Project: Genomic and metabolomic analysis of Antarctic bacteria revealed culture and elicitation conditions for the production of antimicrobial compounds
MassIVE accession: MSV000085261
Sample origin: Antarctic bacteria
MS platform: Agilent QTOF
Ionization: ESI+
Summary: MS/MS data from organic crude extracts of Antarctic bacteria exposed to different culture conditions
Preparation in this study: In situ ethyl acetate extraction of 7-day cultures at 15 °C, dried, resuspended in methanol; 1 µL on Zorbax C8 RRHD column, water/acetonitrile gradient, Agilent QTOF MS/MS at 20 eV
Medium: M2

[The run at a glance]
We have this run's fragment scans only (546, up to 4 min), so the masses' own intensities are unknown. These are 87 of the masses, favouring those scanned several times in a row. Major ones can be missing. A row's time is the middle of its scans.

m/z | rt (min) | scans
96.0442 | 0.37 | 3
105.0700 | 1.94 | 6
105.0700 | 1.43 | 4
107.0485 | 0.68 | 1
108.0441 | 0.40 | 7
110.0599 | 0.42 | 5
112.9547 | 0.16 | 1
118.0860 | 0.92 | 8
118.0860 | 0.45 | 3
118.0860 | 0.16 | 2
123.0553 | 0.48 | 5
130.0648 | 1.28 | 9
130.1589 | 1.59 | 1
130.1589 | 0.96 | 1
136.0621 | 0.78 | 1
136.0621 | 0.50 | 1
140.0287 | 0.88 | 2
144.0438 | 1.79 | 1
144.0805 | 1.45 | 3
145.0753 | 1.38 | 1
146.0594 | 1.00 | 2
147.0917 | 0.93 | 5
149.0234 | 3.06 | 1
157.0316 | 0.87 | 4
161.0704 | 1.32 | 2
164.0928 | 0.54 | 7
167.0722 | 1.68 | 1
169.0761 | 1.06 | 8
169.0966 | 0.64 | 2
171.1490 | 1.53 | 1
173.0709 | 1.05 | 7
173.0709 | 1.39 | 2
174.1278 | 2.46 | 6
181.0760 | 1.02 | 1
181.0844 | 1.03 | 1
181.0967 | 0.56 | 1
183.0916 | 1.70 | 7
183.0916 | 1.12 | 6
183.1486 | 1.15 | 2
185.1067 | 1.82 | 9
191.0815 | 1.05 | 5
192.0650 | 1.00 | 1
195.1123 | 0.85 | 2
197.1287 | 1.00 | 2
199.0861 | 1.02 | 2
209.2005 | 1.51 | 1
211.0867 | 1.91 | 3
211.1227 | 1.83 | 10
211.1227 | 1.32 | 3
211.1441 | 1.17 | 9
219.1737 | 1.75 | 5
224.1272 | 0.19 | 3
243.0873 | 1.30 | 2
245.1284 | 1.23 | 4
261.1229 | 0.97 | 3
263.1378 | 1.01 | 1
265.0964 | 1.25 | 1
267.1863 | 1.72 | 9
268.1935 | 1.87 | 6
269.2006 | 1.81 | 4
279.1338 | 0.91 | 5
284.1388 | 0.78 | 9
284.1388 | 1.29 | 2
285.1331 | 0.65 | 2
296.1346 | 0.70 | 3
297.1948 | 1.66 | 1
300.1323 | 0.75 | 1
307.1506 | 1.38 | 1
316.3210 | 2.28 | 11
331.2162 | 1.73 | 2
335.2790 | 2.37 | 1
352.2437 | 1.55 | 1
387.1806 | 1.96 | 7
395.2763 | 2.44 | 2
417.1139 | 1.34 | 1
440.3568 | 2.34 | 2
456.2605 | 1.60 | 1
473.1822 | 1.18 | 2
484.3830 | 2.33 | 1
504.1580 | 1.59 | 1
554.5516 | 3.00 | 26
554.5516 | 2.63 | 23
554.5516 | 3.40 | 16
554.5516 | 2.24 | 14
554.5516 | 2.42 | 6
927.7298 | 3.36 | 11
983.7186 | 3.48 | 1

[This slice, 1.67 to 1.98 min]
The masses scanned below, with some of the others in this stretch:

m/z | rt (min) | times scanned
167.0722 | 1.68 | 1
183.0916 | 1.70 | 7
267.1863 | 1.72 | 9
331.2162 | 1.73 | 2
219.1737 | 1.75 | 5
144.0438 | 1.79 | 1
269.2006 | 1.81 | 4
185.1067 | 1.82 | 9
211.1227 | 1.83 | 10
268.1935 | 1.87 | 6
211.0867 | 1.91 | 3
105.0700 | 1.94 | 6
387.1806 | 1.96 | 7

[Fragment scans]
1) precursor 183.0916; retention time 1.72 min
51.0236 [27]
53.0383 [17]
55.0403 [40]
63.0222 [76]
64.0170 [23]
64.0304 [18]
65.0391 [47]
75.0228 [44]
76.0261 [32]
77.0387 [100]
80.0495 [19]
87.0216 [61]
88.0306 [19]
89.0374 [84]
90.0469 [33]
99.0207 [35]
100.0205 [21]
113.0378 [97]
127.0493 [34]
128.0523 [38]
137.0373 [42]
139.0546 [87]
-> Ion C12H11N2+, likely [M+H]+ of C12H10N2; structure open. A better scan would help confirm this.
Fragment ions: 51.0236 C4H3+; 53.0383 C4H5+; 63.0222 C5H3+; 64.0170 C4H2N+; 65.0391 C5H5+; 77.0387 C6H5+; 80.0495 C5H6N+; 89.0374 C7H5+; 113.0378 C9H5+; 139.0546 C11H7+
Chance of each structure for C12H10N2 [M+H]+: 5,10-dihydrophenazine, c1ccc2c(c1)Nc1ccccc1N2 (7%); 9H-carbazol-3-amine, Nc1ccc2[nH]c3ccccc3c2c1 (5%); none of these (88%)

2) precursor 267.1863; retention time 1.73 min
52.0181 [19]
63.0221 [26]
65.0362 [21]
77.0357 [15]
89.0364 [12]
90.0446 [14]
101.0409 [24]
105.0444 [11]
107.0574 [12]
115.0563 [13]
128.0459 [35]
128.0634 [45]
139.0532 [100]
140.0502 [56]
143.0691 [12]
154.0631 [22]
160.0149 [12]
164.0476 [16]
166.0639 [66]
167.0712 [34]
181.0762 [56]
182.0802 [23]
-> Reads as calcium adduct ion (CaC14H29NO+).

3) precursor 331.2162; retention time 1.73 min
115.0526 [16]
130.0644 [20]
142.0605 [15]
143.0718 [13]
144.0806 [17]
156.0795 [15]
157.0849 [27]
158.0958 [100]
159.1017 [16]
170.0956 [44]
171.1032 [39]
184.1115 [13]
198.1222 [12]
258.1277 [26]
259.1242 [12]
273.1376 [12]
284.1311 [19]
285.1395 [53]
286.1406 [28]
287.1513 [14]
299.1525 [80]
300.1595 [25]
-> [M]+ of C23H27N2; best candidate, uncertain: CN1C(=CC2=[N+](C)c3ccccc3C2(C)C)C(C)(C)c2ccccc21.
Fragment ions: 115.0526 C9H7+; 130.0644 C9H8N+; 144.0806 C10H10N+; 156.0795 C11H10N+; 158.0958 C11H12N+; 170.0956 C12H12N+; 184.1115 C13H14N+; 258.1277 C19H16N+; 259.1242 C18H15N2+; 273.1376 C19H17N2+; 287.1513 C20H19N2+
Chance of each structure for C23H27N2 [M]+: CN1C(=CC2=[N+](C)c3ccccc3C2(C)C)C(C)(C)c2ccccc21 (59%); none of these (41%)

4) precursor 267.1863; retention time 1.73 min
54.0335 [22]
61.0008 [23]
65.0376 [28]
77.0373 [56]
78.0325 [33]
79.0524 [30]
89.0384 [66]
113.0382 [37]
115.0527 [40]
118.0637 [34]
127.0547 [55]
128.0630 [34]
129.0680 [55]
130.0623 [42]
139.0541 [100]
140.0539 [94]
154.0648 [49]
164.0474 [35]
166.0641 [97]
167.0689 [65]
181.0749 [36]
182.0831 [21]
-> Ion C18H23N2+, likely [M+H]+ of C18H22N2; structure open. A better scan would help confirm this.
Fragment ions: 54.0335 C3H4N+; 65.0376 C5H5+; 77.0373 C6H5+; 78.0325 C5H4N+; 79.0524 C6H7+; 89.0384 C7H5+; 113.0382 C9H5+; 115.0527 C9H7+; 118.0637 C8H8N+; 127.0547 C10H7+; 129.0680 C10H9+; 139.0541 C11H7+; 154.0648 C11H8N+; 166.0641 C12H8N+; 181.0749 C12H9N2+

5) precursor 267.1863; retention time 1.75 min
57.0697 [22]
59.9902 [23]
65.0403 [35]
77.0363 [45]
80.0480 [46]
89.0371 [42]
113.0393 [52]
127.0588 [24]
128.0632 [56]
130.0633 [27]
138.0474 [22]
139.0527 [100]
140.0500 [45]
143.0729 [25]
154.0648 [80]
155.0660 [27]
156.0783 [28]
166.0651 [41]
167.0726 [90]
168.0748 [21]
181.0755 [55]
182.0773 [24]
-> Reads as calcium adduct ion (CaC14H29NO+).

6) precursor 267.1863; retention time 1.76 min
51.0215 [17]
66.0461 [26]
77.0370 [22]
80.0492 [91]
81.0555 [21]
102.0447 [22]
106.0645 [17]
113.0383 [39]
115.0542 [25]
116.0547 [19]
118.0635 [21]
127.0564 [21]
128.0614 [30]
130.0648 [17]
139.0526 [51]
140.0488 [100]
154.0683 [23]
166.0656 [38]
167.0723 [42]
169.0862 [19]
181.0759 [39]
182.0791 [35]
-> Ion formula C18H23N2+; adduct and structure open. A better scan would help confirm this.
Fragment ions: 51.0215 C4H3+; 77.0370 C6H5+; 80.0492 C5H6N+; 106.0645 C7H8N+; 113.0383 C9H5+; 115.0542 C9H7+; 118.0635 C8H8N+; 130.0648 C9H8N+; 139.0526 C11H7+; 140.0488 C10H6N+; 166.0656 C12H8N+; 181.0759 C12H9N2+

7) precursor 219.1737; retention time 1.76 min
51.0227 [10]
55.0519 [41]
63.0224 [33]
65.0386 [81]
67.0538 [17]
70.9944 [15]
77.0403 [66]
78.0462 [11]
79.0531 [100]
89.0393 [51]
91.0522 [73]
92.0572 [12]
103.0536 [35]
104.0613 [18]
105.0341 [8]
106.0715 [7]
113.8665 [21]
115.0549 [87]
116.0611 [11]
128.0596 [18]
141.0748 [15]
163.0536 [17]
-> Ion formula C15H23O+; adduct and structure open. A better scan would help confirm this.
Fragment ions: 51.0227 C4H3+; 63.0224 C5H3+; 65.0386 C5H5+; 67.0538 C5H7+; 79.0531 C6H7+; 89.0393 C7H5+; 103.0536 C8H7+; 105.0341 C7H5O+; 115.0549 C9H7+

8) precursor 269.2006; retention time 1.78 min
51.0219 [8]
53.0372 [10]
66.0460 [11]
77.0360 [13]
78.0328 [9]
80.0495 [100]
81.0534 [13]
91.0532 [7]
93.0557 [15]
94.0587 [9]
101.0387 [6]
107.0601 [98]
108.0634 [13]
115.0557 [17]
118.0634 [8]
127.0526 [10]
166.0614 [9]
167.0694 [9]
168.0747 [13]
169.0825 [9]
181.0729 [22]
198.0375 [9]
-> Likely 6PPD, CC(C)CC(C)Nc1ccc(Nc2ccccc2)cc1 (C18H24N2, [M+H]+). Class: Organonitrogen compounds.
Fragment ions: 51.0219 C4H3+; 53.0372 C4H5+; 78.0328 C5H4N+; 80.0495 C5H6N+; 91.0532 C7H7+; 101.0387 C8H5+; 107.0601 C6H7N2+; 118.0634 C8H8N+; 127.0526 C10H7+
Chance of each structure for C18H24N2 [M+H]+: 6PPD, CC(C)CC(C)Nc1ccc(Nc2ccccc2)cc1 (86%); 4-N-hexan-2-yl-1-N-phenylbenzene-1,4-diamine, CCCCC(C)Nc1ccc(Nc2ccccc2)cc1 (4%); none of these (10%)

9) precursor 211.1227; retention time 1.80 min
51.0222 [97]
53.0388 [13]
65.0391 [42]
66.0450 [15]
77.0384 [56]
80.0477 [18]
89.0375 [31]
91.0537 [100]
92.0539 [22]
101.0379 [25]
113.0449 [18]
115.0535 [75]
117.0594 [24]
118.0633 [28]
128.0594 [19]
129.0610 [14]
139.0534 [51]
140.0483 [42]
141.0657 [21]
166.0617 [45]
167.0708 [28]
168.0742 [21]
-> Ion C14H15N2+, likely [M+H]+ of C14H14N2; structure open.
Fragment ions: 51.0222 C4H3+; 53.0388 C4H5+; 65.0391 C5H5+; 77.0384 C6H5+; 80.0477 C5H6N+; 89.0375 C7H5+; 91.0537 C7H7+; 101.0379 C8H5+; 115.0535 C9H7+; 118.0633 C8H8N+; 139.0534 C11H7+; 140.0483 C10H6N+
Chance of each structure for C14H14N2 [M+H]+: N,N-diphenylaziridin-1-amine, c1ccc(N(c2ccccc2)N2CC2)cc1 (7%); 2-ethenyl-1,1-diphenylhydrazine, C=CNN(c1ccccc1)c1ccccc1 (5%); none of these (88%)

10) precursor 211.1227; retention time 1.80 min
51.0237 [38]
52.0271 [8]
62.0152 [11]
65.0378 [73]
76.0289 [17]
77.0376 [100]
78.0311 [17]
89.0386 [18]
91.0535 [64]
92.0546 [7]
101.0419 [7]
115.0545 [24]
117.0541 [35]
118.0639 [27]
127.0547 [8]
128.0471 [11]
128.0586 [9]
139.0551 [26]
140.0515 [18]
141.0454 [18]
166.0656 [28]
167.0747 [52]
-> Ion C14H15N2+, likely [M+H]+ of C14H14N2; structure open.
Fragment ions: 51.0237 C4H3+; 65.0378 C5H5+; 77.0376 C6H5+; 89.0386 C7H5+; 91.0535 C7H7+; 115.0545 C9H7+; 118.0639 C8H8N+; 127.0547 C10H7+; 139.0551 C11H7+; 141.0454 C9H5N2+; 166.0656 C12H8N+
Chance of each structure for C14H14N2 [M+H]+: N,N-diphenylaziridin-1-amine, c1ccc(N(c2ccccc2)N2CC2)cc1 (7%); 2-ethenyl-1,1-diphenylhydrazine, C=CNN(c1ccccc1)c1ccccc1 (5%); none of these (88%)

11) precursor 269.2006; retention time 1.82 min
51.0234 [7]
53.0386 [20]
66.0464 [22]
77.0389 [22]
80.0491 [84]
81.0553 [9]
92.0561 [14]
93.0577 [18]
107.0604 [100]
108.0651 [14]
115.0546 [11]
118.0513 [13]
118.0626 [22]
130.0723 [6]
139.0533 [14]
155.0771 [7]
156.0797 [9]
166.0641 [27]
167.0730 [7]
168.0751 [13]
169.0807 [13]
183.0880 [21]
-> Likely 6PPD, CC(C)CC(C)Nc1ccc(Nc2ccccc2)cc1 (C18H24N2, [M+H]+). Class: Organonitrogen compounds.
Fragment ions: 51.0234 C4H3+; 53.0386 C4H5+; 77.0389 C6H5+ phenyl; 80.0491 C5H6N+; 107.0604 C6H7N2+; 115.0546 C9H7+; 139.0533 C11H7+; 156.0797 C11H10N+
Chance of each structure for C18H24N2 [M+H]+: 6PPD, CC(C)CC(C)Nc1ccc(Nc2ccccc2)cc1 (86%); 4-N-hexan-2-yl-1-N-phenylbenzene-1,4-diamine, CCCCC(C)Nc1ccc(Nc2ccccc2)cc1 (4%); none of these (10%)

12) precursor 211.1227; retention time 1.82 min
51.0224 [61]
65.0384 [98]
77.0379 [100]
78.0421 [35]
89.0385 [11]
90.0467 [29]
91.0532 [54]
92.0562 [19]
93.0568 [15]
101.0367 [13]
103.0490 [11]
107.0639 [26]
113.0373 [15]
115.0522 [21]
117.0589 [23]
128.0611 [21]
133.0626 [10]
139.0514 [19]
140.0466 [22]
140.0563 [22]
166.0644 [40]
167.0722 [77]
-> Ion C14H15N2+, likely [M+H]+ of C14H14N2; structure open.
Fragment ions: 51.0224 C4H3+; 65.0384 C5H5+; 77.0379 C6H5+; 89.0385 C7H5+; 91.0532 C7H7+; 101.0367 C8H5+; 113.0373 C9H5+; 115.0522 C9H7+; 166.0644 C12H8N+
Chance of each structure for C14H14N2 [M+H]+: N,N-diphenylaziridin-1-amine, c1ccc(N(c2ccccc2)N2CC2)cc1 (7%); 2-ethenyl-1,1-diphenylhydrazine, C=CNN(c1ccccc1)c1ccccc1 (5%); none of these (88%)

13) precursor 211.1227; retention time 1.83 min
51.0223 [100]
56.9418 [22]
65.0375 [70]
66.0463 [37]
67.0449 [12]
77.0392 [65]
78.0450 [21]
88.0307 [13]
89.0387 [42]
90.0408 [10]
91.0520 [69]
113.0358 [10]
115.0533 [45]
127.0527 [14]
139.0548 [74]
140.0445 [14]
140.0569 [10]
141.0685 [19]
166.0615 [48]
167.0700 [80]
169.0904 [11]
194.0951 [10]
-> Ion C14H15N2+, likely [M+H]+ of C14H14N2; structure open.
Fragment ions: 51.0223 C4H3+; 65.0375 C5H5+; 77.0392 C6H5+; 89.0387 C7H5+; 115.0533 C9H7+; 127.0527 C10H7+; 139.0548 C11H7+; 141.0685 C11H9+; 194.0951 C14H12N+
Chance of each structure for C14H14N2 [M+H]+: N,N-diphenylaziridin-1-amine, c1ccc(N(c2ccccc2)N2CC2)cc1 (7%); 2-ethenyl-1,1-diphenylhydrazine, C=CNN(c1ccccc1)c1ccccc1 (5%); none of these (88%)

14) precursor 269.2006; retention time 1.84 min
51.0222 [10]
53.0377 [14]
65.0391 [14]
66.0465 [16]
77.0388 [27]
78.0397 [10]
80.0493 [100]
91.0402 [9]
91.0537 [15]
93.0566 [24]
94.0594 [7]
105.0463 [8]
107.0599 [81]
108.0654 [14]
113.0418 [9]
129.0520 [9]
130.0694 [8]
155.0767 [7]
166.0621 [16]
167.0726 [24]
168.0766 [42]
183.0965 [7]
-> Likely 6PPD, CC(C)CC(C)Nc1ccc(Nc2ccccc2)cc1 (C18H24N2, [M+H]+). Class: Organonitrogen compounds.
Fragment ions: 51.0222 C4H3+; 53.0377 C4H5+; 65.0391 C5H5+; 77.0388 C6H5+ phenyl; 80.0493 C5H6N+; 91.0537 C7H7+; 107.0599 C6H7N2+
Chance of each structure for C18H24N2 [M+H]+: 6PPD, CC(C)CC(C)Nc1ccc(Nc2ccccc2)cc1 (86%); 4-N-hexan-2-yl-1-N-phenylbenzene-1,4-diamine, CCCCC(C)Nc1ccc(Nc2ccccc2)cc1 (4%); none of these (10%)

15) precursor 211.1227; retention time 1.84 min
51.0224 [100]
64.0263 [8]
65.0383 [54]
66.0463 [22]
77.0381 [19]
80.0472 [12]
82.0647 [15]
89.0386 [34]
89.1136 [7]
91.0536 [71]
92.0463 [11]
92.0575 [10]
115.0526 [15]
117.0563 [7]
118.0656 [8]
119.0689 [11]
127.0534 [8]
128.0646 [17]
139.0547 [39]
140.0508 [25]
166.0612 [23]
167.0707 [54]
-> Ion C14H15N2+, likely [M+H]+ of C14H14N2; structure open.
Fragment ions: 51.0224 C4H3+; 65.0383 C5H5+; 77.0381 C6H5+; 82.0647 C5H8N+; 89.0386 C7H5+; 91.0536 C7H7+; 115.0526 C9H7+; 118.0656 C8H8N+; 127.0534 C10H7+; 139.0547 C11H7+
Chance of each structure for C14H14N2 [M+H]+: N,N-diphenylaziridin-1-amine, c1ccc(N(c2ccccc2)N2CC2)cc1 (7%); 2-ethenyl-1,1-diphenylhydrazine, C=CNN(c1ccccc1)c1ccccc1 (5%); none of these (88%)

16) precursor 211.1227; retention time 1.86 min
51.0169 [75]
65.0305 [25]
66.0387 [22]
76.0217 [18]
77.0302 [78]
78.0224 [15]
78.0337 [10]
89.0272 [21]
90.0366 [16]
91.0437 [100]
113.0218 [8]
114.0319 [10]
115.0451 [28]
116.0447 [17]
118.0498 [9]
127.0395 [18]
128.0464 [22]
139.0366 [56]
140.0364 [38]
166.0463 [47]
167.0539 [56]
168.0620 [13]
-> Ion formula C14H15N2+; adduct and structure open. A better scan would help confirm this. Some main peaks are unassigned, so the spectrum may be mixed.

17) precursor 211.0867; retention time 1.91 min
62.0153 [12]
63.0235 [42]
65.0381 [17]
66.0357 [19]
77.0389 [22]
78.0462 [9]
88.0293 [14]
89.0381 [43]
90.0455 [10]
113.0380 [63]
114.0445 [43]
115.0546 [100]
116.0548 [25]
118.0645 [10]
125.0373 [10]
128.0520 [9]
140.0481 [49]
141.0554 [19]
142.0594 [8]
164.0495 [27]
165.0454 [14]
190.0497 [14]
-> Ion C13H11N2O+, likely [M+H]+ of C13H10N2O; structure open.
Fragment ions: 63.0235 C5H3+; 65.0381 C5H5+; 77.0389 C6H5+; 89.0381 C7H5+; 113.0380 C9H5+; 115.0546 C9H7+; 118.0645 C8H8N+; 140.0481 C10H6N+

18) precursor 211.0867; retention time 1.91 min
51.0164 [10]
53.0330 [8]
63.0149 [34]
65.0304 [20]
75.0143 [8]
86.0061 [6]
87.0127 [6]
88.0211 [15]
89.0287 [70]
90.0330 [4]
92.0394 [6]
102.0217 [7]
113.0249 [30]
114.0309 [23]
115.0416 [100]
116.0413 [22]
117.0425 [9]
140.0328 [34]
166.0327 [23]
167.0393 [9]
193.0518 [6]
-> Ion formula probably C13H11N2O+. A better scan would help confirm this. Some main peaks are unassigned, so the spectrum may be mixed.

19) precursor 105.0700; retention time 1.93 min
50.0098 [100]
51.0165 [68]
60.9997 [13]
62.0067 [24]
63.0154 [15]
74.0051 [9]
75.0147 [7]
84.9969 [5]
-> Ion formula C8H9+; adduct and structure open. Some main peaks are unassigned, so the spectrum may be mixed.

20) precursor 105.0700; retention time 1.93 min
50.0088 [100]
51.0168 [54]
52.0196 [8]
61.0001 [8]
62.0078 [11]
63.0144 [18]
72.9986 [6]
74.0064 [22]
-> Ion formula C8H9+; adduct and structure open. Some main peaks are unassigned, so the spectrum may be mixed.

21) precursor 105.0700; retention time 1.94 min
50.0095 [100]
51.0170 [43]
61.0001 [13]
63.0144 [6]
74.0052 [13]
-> Ion formula C8H9+; adduct and structure open. Some main peaks are unassigned, so the spectrum may be mixed.

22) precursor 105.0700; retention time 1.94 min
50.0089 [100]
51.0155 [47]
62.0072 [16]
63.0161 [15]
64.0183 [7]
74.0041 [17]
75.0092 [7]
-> Ion formula C8H9+; adduct and structure open. Some main peaks are unassigned, so the spectrum may be mixed.

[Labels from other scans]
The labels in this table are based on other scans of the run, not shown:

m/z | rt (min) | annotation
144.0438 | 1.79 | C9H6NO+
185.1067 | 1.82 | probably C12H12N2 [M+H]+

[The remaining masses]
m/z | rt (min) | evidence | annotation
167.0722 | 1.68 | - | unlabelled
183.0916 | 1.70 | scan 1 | probably C12H10N2 [M+H]+
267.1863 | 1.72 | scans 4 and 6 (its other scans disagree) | probably C18H22N2 [M+H]+
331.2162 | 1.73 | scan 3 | tentatively CN1C(=CC2=[N+](C)c3ccccc3C2(C)C)C(C)(C)c2ccccc21, C23H27N2 [M]+, usually a lab contaminant
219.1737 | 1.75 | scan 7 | probably C15H23O+
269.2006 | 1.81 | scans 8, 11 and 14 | likely 6PPD, C18H24N2 [M+H]+, usually a lab contaminant
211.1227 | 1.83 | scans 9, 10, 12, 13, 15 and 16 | probably C14H14N2 [M+H]+
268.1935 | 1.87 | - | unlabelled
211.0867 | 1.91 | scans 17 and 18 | probably C13H10N2O [M+H]+
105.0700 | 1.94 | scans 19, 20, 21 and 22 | probably C8H9+ (the spectrum may be mixed)
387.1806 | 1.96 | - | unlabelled